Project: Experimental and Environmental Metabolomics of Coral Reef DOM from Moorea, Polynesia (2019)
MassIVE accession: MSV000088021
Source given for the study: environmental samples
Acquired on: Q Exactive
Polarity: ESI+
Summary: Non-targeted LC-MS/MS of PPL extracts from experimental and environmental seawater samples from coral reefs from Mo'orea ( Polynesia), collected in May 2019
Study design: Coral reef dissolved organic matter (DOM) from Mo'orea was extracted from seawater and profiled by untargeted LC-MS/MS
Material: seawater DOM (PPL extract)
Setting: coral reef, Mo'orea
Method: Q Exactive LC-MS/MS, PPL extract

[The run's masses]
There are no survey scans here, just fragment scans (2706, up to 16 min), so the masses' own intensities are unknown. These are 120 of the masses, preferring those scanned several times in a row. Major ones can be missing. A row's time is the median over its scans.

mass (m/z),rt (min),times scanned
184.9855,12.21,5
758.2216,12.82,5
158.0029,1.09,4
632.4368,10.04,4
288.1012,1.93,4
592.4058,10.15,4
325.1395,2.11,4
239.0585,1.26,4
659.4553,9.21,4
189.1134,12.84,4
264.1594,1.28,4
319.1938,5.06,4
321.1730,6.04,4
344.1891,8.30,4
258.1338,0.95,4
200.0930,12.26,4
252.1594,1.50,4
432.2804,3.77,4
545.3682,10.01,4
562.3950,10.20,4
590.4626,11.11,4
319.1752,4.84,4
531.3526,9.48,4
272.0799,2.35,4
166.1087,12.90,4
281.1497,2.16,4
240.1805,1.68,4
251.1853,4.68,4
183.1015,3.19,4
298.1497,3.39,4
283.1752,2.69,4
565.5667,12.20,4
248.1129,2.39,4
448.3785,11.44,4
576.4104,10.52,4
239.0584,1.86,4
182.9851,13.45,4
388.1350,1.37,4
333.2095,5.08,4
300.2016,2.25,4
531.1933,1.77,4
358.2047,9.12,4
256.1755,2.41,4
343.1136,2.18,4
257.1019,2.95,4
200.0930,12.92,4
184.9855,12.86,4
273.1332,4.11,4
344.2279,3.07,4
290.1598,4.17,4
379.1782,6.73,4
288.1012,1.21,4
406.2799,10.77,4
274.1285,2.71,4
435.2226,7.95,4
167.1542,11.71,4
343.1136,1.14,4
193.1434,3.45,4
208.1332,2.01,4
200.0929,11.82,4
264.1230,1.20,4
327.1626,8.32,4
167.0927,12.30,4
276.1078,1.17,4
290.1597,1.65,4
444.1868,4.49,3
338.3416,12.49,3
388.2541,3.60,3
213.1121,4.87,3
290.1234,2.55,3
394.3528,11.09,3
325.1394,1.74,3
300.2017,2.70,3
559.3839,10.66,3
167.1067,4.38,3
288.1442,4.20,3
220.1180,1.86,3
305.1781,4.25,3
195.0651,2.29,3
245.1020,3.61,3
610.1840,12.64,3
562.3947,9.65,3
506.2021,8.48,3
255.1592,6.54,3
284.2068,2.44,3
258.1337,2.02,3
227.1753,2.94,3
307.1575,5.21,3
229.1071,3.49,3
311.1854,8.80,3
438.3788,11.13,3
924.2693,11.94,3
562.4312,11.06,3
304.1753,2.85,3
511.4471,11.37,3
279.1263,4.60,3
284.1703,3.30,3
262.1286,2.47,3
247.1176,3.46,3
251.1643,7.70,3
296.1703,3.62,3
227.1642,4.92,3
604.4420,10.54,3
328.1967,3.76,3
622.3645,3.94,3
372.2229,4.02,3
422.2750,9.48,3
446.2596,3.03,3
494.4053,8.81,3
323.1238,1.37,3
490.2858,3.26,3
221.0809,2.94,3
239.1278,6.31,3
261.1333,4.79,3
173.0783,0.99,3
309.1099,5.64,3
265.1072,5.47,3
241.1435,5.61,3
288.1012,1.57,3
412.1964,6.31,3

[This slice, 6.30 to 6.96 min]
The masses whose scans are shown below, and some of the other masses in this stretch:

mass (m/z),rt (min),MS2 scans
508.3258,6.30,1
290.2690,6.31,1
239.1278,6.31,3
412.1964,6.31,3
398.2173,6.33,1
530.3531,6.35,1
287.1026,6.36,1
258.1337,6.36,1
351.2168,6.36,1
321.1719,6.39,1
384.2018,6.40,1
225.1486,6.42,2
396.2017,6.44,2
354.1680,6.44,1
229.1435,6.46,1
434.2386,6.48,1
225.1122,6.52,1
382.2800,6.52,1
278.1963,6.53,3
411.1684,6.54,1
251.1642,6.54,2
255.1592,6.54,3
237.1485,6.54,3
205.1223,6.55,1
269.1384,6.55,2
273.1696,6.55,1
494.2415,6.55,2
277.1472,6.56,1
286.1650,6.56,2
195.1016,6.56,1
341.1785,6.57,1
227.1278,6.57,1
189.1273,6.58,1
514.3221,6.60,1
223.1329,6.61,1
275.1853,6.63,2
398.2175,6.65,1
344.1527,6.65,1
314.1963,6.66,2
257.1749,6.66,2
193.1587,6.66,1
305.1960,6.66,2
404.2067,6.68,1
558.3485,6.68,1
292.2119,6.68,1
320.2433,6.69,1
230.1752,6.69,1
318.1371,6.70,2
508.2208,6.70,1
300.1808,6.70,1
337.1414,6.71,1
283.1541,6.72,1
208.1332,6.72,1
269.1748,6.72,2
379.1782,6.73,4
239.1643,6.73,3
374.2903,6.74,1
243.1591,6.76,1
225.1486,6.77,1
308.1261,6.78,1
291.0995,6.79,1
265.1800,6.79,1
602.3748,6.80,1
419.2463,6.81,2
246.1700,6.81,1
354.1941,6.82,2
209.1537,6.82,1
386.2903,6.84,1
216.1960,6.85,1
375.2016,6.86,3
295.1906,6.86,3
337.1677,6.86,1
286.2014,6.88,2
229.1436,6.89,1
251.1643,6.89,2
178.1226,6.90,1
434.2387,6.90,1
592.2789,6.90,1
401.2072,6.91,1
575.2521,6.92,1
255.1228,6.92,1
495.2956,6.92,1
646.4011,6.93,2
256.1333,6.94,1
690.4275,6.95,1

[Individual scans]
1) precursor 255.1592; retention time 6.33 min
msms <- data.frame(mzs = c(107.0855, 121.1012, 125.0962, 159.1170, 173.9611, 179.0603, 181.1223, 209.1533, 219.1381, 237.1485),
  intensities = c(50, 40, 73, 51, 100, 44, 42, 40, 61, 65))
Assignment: Ion formula C14H23O4+; adduct and structure open. Estimated probability 1.00.

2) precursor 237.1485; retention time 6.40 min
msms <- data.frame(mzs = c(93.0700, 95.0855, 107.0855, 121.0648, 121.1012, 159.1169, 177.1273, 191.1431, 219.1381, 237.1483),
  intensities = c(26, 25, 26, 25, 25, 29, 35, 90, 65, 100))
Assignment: Peaks explained: 219.1381 C14H19O2+, 191.1431 C13H19O+, 177.1273 C12H17O+, 159.1169 C12H15+. Level 3: related to the [M+H-2H2O]+ ion of Dihydroartemisinin, CC1CCC2C(C)C(O)OC3OC4(C)CCC1C32OO4, with -C (-12.0000 Da). That gives C14H21O3+. The link is tentative.

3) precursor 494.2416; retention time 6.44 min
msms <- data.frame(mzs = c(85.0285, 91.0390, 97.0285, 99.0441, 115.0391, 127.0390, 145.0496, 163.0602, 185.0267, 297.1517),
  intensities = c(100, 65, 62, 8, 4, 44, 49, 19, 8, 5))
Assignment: Assigned ions: 97.0285 C5H5O2+, 91.0390 C3H7O3+, 85.0285 C4H5O2+. C22H40NO9S+; most likely C22H36O9S as [M+NH4]+. No structure assigned. Estimated probability 0.91.
Possible structures for C22H36O9S [M+NH4]+ (probability): O=S(=O)(O)c1ccc(CCCCCCCCCCOC2OC(CO)C(O)C(O)C2O)cc1 (in silico) 0.10; other 0.90

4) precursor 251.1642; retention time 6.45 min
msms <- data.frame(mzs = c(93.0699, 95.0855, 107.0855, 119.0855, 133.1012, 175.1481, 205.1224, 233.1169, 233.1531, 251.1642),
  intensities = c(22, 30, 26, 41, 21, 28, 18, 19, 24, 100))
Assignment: Peaks explained: 119.0855 C9H11+, 95.0855 C7H11+. Level 3: related to the [M+H-H2O]+ ion of 5-hydroxyculmorin, CC1(C)C(O)CCC2(C)C3C(O)CC2(C)C(O)C31, with +O -H2 (+13.9793 Da). That gives C15H23O3+. The scaffold is a hypothesis.

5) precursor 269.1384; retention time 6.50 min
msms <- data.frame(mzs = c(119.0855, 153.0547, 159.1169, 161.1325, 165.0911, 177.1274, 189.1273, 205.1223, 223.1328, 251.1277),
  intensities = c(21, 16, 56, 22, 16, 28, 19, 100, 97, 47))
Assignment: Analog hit: a known compound | CC1C(=O)OC2C1CCC1(C)C(=O)C(=O)C(O)C(C)C21 | [M+H]+ | delta -12.0000 | -C. So [M+H]+ of C14H20O5. Treat the relationship as a lead only.

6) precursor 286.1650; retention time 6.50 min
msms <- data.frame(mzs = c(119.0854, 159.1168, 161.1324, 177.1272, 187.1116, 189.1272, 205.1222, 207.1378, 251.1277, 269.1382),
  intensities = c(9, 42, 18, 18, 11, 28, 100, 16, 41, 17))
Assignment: Peaks explained: 251.1277 C14H19O4+, 205.1222 C13H17O2+, 159.1168 C12H15+. C14H24NO5+; most likely C14H20O5 as [M+NH4]+. No structure assigned. Estimated probability 1.00.

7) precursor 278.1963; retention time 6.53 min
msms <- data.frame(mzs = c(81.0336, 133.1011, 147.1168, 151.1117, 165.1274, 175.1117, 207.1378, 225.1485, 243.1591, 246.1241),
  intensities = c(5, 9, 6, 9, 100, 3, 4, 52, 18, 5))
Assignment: Fragments: 243.1591 C13H23O4+, 225.1485 C13H21O3+, 165.1274 C11H17O+. C13H28NO5+; most likely C13H24O5 as [M+NH4]+. No structure assigned. Estimated probability 0.99.

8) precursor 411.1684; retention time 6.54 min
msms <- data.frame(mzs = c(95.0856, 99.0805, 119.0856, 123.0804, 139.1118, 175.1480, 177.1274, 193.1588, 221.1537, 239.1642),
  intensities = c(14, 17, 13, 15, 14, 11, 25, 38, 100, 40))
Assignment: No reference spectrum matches. Candidate ion formulas, none certain: C17H31O9S+ 0.86. Top candidate: [M+H]+ of C17H30O9S. Low-mass fragments fit 139.1118 C9H15O+, 123.0804 C8H11O+, 119.0856 C9H11+, 99.0805 C6H11O+, 95.0856 C7H11+.

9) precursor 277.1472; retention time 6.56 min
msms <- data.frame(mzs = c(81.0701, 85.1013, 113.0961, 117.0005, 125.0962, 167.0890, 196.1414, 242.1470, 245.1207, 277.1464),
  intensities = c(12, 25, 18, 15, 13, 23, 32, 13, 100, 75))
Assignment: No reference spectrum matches. Formula: undetermined. Losses from the precursor: CH4O to 245.1207. Low-mass fragments fit 125.0962 C8H13O+, 113.0961 C7H13O+, 85.1013 C6H13+, 81.0701 C6H9+.

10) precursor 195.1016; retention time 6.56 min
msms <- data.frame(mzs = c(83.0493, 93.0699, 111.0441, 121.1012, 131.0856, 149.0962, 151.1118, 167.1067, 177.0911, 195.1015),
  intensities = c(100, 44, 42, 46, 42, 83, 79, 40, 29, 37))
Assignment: Ion formula C11H15O3+; adduct and structure open. Estimated probability 0.99.

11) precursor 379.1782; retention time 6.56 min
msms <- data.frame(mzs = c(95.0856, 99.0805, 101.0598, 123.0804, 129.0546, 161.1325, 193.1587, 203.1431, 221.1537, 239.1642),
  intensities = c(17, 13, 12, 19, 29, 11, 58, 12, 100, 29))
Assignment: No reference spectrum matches. Candidate ion formulas, none certain: C17H31O7S+ 0.55; C19H28N2O4P+ 0.40. Top candidate: [M+H]+ of C17H30O7S. Low-mass fragments fit 129.0546 C6H9O3+, 123.0804 C8H11O+, 101.0598 C5H9O2+, 99.0805 C6H11O+, 95.0856 C7H11+.

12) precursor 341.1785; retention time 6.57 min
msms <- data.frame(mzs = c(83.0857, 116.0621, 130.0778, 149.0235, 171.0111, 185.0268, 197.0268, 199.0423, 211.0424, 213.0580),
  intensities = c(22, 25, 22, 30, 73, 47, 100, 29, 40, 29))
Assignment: Ion formula probably C18H29O4S+. Estimated probability 0.55.

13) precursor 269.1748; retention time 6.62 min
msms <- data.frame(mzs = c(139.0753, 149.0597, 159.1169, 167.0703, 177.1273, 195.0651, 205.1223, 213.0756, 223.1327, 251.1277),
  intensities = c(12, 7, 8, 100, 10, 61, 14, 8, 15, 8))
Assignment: Assigned ions: 223.1327 C13H19O3+, 205.1223 C13H17O2+, 167.0703 C9H11O3+. C15H25O4+; most likely C15H24O4 as [M+H]+. No structure assigned. Estimated probability 0.86.

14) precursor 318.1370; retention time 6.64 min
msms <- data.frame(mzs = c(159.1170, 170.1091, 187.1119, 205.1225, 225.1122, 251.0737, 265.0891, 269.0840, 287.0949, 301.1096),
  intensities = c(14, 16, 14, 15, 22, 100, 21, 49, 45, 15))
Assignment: Assigned product ions: 301.1096 C14H21O5S+, 287.0949 C13H19O5S+, 269.0840 C13H17O4S+, 265.0891 C14H17O3S+, 251.0737 C13H15O3S+, 225.1122 C12H17O4+. C14H24NO5S+; most likely C14H20O5S as [M+NH4]+. No structure assigned. Estimated probability 0.97.

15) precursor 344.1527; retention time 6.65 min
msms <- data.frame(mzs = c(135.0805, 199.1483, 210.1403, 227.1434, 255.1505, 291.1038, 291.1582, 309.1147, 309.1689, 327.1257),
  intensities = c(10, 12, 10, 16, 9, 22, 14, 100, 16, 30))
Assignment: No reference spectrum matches. Candidate ion formulas, none certain: C19H23ClN3O+ 0.32. Losses from the precursor: NH3 to 327.1257, H2O + NH3 to 309.1147. Low-mass fragments fit 135.0805 C9H11O+.

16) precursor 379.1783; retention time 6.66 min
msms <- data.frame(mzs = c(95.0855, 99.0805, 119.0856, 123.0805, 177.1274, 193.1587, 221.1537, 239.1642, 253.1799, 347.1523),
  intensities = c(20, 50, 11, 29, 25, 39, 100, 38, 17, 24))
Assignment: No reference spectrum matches. Candidate ion formulas, none certain: C17H31O7S+ 0.62; C19H28N2O4P+ 0.34. Top candidate: [M+H]+ of C17H30O7S. Losses from the precursor: CH4O to 347.1523. Low-mass fragments fit 123.0805 C8H11O+, 119.0856 C9H11+, 99.0805 C6H11O+, 95.0855 C7H11+.

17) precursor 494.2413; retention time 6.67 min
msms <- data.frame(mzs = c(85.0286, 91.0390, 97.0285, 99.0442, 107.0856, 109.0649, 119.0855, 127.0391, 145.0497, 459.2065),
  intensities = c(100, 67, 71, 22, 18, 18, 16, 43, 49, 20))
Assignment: C22H40NO9S+; most likely C22H36O9S as [M+NH4]+. No structure assigned. This scan alone may not settle the call. Estimated probability 0.83.

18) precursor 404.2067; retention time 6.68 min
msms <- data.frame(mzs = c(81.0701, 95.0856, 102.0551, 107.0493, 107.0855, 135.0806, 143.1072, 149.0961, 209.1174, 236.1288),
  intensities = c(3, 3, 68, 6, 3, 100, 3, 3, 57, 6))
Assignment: Fragments: 209.1174 C12H17O3+, 135.0806 C9H11O+, 102.0551 C4H8NO2+. C22H30NO6+; most likely C22H29NO6 as [M+H]+. No structure assigned. Estimated probability 0.93. Class: Benzene and substituted derivatives.

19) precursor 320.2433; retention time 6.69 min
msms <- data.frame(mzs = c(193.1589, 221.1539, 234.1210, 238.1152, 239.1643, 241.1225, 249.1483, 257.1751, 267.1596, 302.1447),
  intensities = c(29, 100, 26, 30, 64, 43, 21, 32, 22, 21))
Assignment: Fragment formulas: 257.1751 C14H25O4+, 239.1643 C14H23O3+, 221.1539 C14H21O2+, 193.1589 C13H21O+. C16H34NO5+; most likely C16H30O5 as [M+NH4]+. No structure assigned. Estimated probability 0.87.

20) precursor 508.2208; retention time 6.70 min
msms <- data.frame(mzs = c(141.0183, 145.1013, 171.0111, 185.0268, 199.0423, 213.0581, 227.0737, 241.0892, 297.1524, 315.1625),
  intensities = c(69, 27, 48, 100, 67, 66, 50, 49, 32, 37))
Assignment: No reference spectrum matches. Candidate ion formulas, none certain: C22H38NO10S+ 0.53. Low-mass fragments fit 145.1013 C11H13+, 141.0183 C6H5O4+.

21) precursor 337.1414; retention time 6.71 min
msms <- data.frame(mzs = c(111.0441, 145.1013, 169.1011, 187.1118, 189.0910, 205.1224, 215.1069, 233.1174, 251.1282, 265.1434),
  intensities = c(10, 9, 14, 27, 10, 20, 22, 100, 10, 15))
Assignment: Reads as calcium adduct ion (CaC12H27NO7+). Estimated probability 0.54.

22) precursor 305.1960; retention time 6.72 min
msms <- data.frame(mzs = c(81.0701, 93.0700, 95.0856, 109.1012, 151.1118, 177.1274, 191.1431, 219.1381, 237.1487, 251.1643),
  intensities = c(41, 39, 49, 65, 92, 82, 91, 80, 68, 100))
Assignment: Fragment formulas: 251.1643 C15H23O3+, 151.1118 C10H15O+. C15H29O6+; most likely C15H28O6 as [M+H]+. No structure assigned. Estimated probability 0.89.

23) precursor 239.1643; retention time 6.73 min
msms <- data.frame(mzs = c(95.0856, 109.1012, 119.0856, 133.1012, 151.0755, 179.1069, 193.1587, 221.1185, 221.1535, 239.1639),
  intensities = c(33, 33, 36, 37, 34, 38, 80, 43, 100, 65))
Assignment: C14H23O3+; most likely C14H22O3 as [M+H]+. No structure assigned. Estimated probability 0.87.

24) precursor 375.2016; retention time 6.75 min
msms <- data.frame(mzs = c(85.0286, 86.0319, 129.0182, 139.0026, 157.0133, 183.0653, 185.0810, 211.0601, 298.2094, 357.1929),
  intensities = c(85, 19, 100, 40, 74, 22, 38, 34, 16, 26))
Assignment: C18H31O8+; most likely C18H30O8 as [M+H]+. No structure assigned. Estimated probability 0.90. Class: Carboxylic acids and derivatives.

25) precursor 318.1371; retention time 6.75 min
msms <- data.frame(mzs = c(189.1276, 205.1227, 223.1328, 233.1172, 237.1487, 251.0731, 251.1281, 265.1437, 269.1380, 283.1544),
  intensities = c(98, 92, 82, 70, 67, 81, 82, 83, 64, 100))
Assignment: C14H24NO5S+; most likely C14H20O5S as [M+NH4]+. No structure assigned. This scan alone may not settle the call. Estimated probability 0.92.

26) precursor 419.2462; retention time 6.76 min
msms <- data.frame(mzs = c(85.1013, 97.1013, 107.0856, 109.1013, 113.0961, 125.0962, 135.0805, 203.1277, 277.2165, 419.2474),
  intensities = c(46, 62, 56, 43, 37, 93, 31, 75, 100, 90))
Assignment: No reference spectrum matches. Candidate ion formulas, none certain: C21H39O6S+ 0.40. Low-mass fragments fit 125.0962 C8H13O+, 109.1013 C8H13+, 107.0856 C8H11+, 97.1013 C7H13+, 85.1013 C6H13+.

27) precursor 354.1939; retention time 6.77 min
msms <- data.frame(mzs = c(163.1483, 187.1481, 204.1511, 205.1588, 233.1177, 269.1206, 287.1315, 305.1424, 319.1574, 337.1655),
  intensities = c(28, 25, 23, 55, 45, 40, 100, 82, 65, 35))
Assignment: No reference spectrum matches. Candidate ion formulas, none certain: C18H29ClN3O2+ 0.41; C17H29N3O3P+ 0.13. Losses from the precursor: H2O + NH3 to 319.1574. Low-mass fragments fit 163.1483 C12H19+.

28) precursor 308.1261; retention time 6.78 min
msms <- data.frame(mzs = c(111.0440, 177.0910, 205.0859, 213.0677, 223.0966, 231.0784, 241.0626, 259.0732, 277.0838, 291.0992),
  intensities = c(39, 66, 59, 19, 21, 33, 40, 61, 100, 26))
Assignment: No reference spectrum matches. Formula: undetermined. Losses from the precursor: NH3 to 291.0992, CH5N to 277.0838. Low-mass fragments fit 111.0440 C6H7O2+.

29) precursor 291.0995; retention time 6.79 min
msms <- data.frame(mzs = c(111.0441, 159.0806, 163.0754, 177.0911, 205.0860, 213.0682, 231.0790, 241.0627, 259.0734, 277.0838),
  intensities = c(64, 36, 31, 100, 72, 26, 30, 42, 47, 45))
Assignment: Reads as calcium adduct ion (CaC10H21NO6+). Estimated probability 0.51.

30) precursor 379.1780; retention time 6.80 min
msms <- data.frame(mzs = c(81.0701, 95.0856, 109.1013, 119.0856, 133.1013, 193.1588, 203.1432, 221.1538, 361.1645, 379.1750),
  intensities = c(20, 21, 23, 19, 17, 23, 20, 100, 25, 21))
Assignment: Ion formula probably C20H27O7+. Estimated probability 0.79.

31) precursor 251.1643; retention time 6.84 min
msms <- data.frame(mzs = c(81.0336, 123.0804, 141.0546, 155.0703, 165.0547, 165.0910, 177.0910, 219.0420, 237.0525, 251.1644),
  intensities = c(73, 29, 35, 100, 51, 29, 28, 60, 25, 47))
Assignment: C15H23O3+; most likely C15H22O3 as [M+H]+. No structure assigned. Estimated probability 0.77.

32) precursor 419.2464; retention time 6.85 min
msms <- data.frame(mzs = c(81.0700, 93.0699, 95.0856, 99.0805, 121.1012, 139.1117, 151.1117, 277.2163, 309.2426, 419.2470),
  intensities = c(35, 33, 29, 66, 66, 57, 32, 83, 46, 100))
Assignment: Ion formula probably C20H36NO8+. The selected precursor is its M+1 isotope peak. Estimated probability 0.67.

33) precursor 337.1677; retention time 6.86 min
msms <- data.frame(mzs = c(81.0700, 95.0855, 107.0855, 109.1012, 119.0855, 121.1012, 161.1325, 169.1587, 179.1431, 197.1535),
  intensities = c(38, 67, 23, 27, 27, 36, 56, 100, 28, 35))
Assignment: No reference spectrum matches. Candidate ion formulas, none certain: C15H29O6S+ 0.88; C18H26ClN2O2+ 0.08. Top candidate: [M+H]+ of C15H28O6S. Low-mass fragments fit 169.1587 C11H21O+, 161.1325 C12H17+, 119.0855 C9H11+, 95.0855 C7H11+, 81.0700 C6H9+.

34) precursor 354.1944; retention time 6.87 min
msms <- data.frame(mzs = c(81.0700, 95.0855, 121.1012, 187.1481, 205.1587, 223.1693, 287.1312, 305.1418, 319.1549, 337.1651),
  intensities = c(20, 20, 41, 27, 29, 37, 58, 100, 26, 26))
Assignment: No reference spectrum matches. Candidate ion formulas, none certain: C15H32NO6S+ 0.73; C18H29ClN3O2+ 0.23. Low-mass fragments fit 95.0855 C7H11+, 81.0700 C6H9+.

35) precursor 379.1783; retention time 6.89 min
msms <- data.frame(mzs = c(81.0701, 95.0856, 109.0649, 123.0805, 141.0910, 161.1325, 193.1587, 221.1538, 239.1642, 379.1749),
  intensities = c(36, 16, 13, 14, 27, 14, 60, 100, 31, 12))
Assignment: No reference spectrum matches. Candidate ion formulas, none certain: C17H31O7S+ 0.60; C19H28N2O4P+ 0.36. Top candidate: [M+H]+ of C17H30O7S. Low-mass fragments fit 161.1325 C12H17+, 141.0910 C8H13O2+, 123.0805 C8H11O+, 95.0856 C7H11+, 81.0701 C6H9+.

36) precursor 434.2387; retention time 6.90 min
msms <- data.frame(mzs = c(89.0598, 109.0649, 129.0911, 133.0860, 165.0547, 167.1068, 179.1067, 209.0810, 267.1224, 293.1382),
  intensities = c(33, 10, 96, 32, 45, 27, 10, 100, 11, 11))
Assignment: C20H36NO9+; most likely C20H32O9 as [M+NH4]+. No structure assigned. This scan alone may not settle the call. Estimated probability 0.82.

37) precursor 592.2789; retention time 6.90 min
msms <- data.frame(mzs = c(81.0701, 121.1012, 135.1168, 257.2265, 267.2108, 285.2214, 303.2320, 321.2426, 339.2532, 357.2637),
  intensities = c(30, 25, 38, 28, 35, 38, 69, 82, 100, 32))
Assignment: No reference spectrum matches. Candidate ion formulas, none certain: C27H46NO11S+ 0.21. Low-mass fragments fit 135.1168 C10H15+, 81.0701 C6H9+.

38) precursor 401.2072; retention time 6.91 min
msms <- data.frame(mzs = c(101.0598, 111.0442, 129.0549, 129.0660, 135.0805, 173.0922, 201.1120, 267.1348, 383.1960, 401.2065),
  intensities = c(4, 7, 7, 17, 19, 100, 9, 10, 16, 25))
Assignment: Fragment formulas: 173.0922 C7H13N2O3+, 135.0805 C9H11O+. C22H29N2O5+; most likely C22H28N2O5 as [M+H]+. No structure assigned. Estimated probability 0.97. Class: Benzene and substituted derivatives.

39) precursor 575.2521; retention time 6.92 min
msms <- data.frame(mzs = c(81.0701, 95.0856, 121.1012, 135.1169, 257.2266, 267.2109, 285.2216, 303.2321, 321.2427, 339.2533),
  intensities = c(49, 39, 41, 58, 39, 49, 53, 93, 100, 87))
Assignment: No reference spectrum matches. Candidate ion formulas, none certain: C27H43O11S+ 0.74. Top candidate: [M+H]+ of C27H42O11S. Under C27H43O11S+: assigned ions: 339.2533 C20H35O4+, 321.2427 C20H33O3+, 303.2321 C20H31O2+, 285.2216 C20H29O+, 135.1169 C10H15+, 81.0701 C6H9+.

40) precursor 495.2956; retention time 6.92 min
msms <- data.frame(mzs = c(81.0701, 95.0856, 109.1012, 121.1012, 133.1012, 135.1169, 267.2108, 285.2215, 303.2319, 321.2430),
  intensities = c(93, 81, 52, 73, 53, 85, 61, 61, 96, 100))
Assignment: C27H43O8+; most likely C27H42O8 as [M+H]+. No structure assigned. Estimated probability 0.72.

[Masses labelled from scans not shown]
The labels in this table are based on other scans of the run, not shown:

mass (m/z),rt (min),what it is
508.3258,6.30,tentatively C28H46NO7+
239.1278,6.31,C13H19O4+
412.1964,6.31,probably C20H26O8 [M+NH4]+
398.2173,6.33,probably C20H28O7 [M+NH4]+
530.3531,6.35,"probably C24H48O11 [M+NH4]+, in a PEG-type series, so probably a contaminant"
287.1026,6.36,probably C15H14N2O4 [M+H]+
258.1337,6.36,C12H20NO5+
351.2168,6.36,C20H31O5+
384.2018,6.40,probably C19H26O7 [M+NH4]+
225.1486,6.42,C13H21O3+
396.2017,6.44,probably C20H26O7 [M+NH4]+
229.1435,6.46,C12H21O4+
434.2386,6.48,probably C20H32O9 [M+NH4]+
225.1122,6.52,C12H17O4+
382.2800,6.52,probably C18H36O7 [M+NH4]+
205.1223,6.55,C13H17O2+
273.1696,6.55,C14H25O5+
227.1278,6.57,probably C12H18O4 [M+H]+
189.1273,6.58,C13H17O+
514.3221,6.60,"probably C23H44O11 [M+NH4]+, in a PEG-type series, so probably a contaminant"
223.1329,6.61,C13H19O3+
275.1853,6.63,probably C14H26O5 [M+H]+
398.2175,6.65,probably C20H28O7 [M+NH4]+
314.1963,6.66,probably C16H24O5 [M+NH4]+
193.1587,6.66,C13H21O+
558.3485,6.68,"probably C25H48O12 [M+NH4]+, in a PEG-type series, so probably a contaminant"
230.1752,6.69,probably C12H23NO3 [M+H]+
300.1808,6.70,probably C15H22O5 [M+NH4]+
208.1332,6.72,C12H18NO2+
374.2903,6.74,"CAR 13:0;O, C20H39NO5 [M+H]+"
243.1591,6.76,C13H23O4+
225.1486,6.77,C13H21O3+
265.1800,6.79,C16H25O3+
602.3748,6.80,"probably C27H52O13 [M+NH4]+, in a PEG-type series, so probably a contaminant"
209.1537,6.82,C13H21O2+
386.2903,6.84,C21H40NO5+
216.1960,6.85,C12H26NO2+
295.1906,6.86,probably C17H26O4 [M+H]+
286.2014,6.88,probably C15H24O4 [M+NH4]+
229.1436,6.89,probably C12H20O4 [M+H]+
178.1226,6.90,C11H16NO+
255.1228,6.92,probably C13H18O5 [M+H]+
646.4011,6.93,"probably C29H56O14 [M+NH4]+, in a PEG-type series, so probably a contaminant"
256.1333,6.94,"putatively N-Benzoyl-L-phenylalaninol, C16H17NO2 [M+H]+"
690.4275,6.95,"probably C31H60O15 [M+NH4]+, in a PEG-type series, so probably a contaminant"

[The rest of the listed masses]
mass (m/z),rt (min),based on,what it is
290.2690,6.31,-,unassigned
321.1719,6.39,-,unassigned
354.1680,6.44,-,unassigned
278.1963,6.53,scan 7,probably C13H24O5 [M+NH4]+
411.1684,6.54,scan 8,unassigned
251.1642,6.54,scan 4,C15H23O3+
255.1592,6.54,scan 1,C14H23O4+
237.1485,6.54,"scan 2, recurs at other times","C14H21O3+ (perhaps background, or a peak's tail)"
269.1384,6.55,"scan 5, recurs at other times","probably C14H20O5 [M+H]+ (perhaps background, or a peak's tail)"
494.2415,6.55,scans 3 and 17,probably C22H36O9S [M+NH4]+
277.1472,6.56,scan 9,unassigned
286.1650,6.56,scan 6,probably C14H20O5 [M+NH4]+
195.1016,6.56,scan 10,C11H15O3+
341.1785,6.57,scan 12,tentatively C18H29O4S+
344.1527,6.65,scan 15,unassigned
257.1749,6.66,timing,probably [M+H-H2O]+ of the molecule that gives 275.1853 (C14H26O5)
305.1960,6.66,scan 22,probably C15H28O6 [M+H]+
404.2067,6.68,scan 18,probably C22H29NO6 [M+H]+
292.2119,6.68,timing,probably [M+NH4]+ of the molecule that gives 275.1853 (C14H26O5)
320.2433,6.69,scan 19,probably C16H30O5 [M+NH4]+
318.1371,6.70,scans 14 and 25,probably C14H20O5S [M+NH4]+
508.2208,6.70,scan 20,unassigned
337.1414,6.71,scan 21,probably a calcium adduct ion
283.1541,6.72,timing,probably [M+H]+ of the molecule that gives 300.1808 (C15H22O5)
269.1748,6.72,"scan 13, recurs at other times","probably C15H24O4 [M+H]+ (perhaps background, or a peak's tail)"
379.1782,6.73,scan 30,tentatively C20H27O7+
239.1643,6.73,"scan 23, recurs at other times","probably C14H22O3 [M+H]+ (perhaps background, or a peak's tail)"
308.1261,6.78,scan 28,unassigned
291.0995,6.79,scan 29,probably a calcium adduct ion
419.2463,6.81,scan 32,perhaps an isotope peak of C20H36NO8+
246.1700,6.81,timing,probably [M+NH4]+ of the molecule that gives 229.1436 (C12H20O4)
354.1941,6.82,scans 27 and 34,unassigned
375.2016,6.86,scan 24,probably C18H30O8 [M+H]+
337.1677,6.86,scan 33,unassigned
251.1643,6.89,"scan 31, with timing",probably [M+H-H2O]+ of the molecule that gives 286.2014 (C15H24O4)
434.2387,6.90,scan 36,probably C20H32O9 [M+NH4]+
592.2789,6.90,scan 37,unassigned
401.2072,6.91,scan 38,probably C22H28N2O5 [M+H]+
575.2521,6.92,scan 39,unassigned
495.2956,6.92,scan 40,probably C27H42O8 [M+H]+

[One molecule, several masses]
- At 6.63 min, 3 masses probably come from one molecule, C14H26O5: 275.1853 [M+H]+, 292.2119 [M+NH4]+ and 257.1749 [M+H-H2O]+.
- At 6.70 min, 2 masses probably come from one molecule, C15H22O5: 300.1808 [M+NH4]+ and 283.1541 [M+H]+.
- At 6.88 min, 2 masses probably come from one molecule, C15H24O4: 286.2014 [M+NH4]+ and 251.1643 [M+H-H2O]+.
- At 6.89 min, 2 masses probably come from one molecule, C12H20O4: 229.1436 [M+H]+ and 246.1700 [M+NH4]+.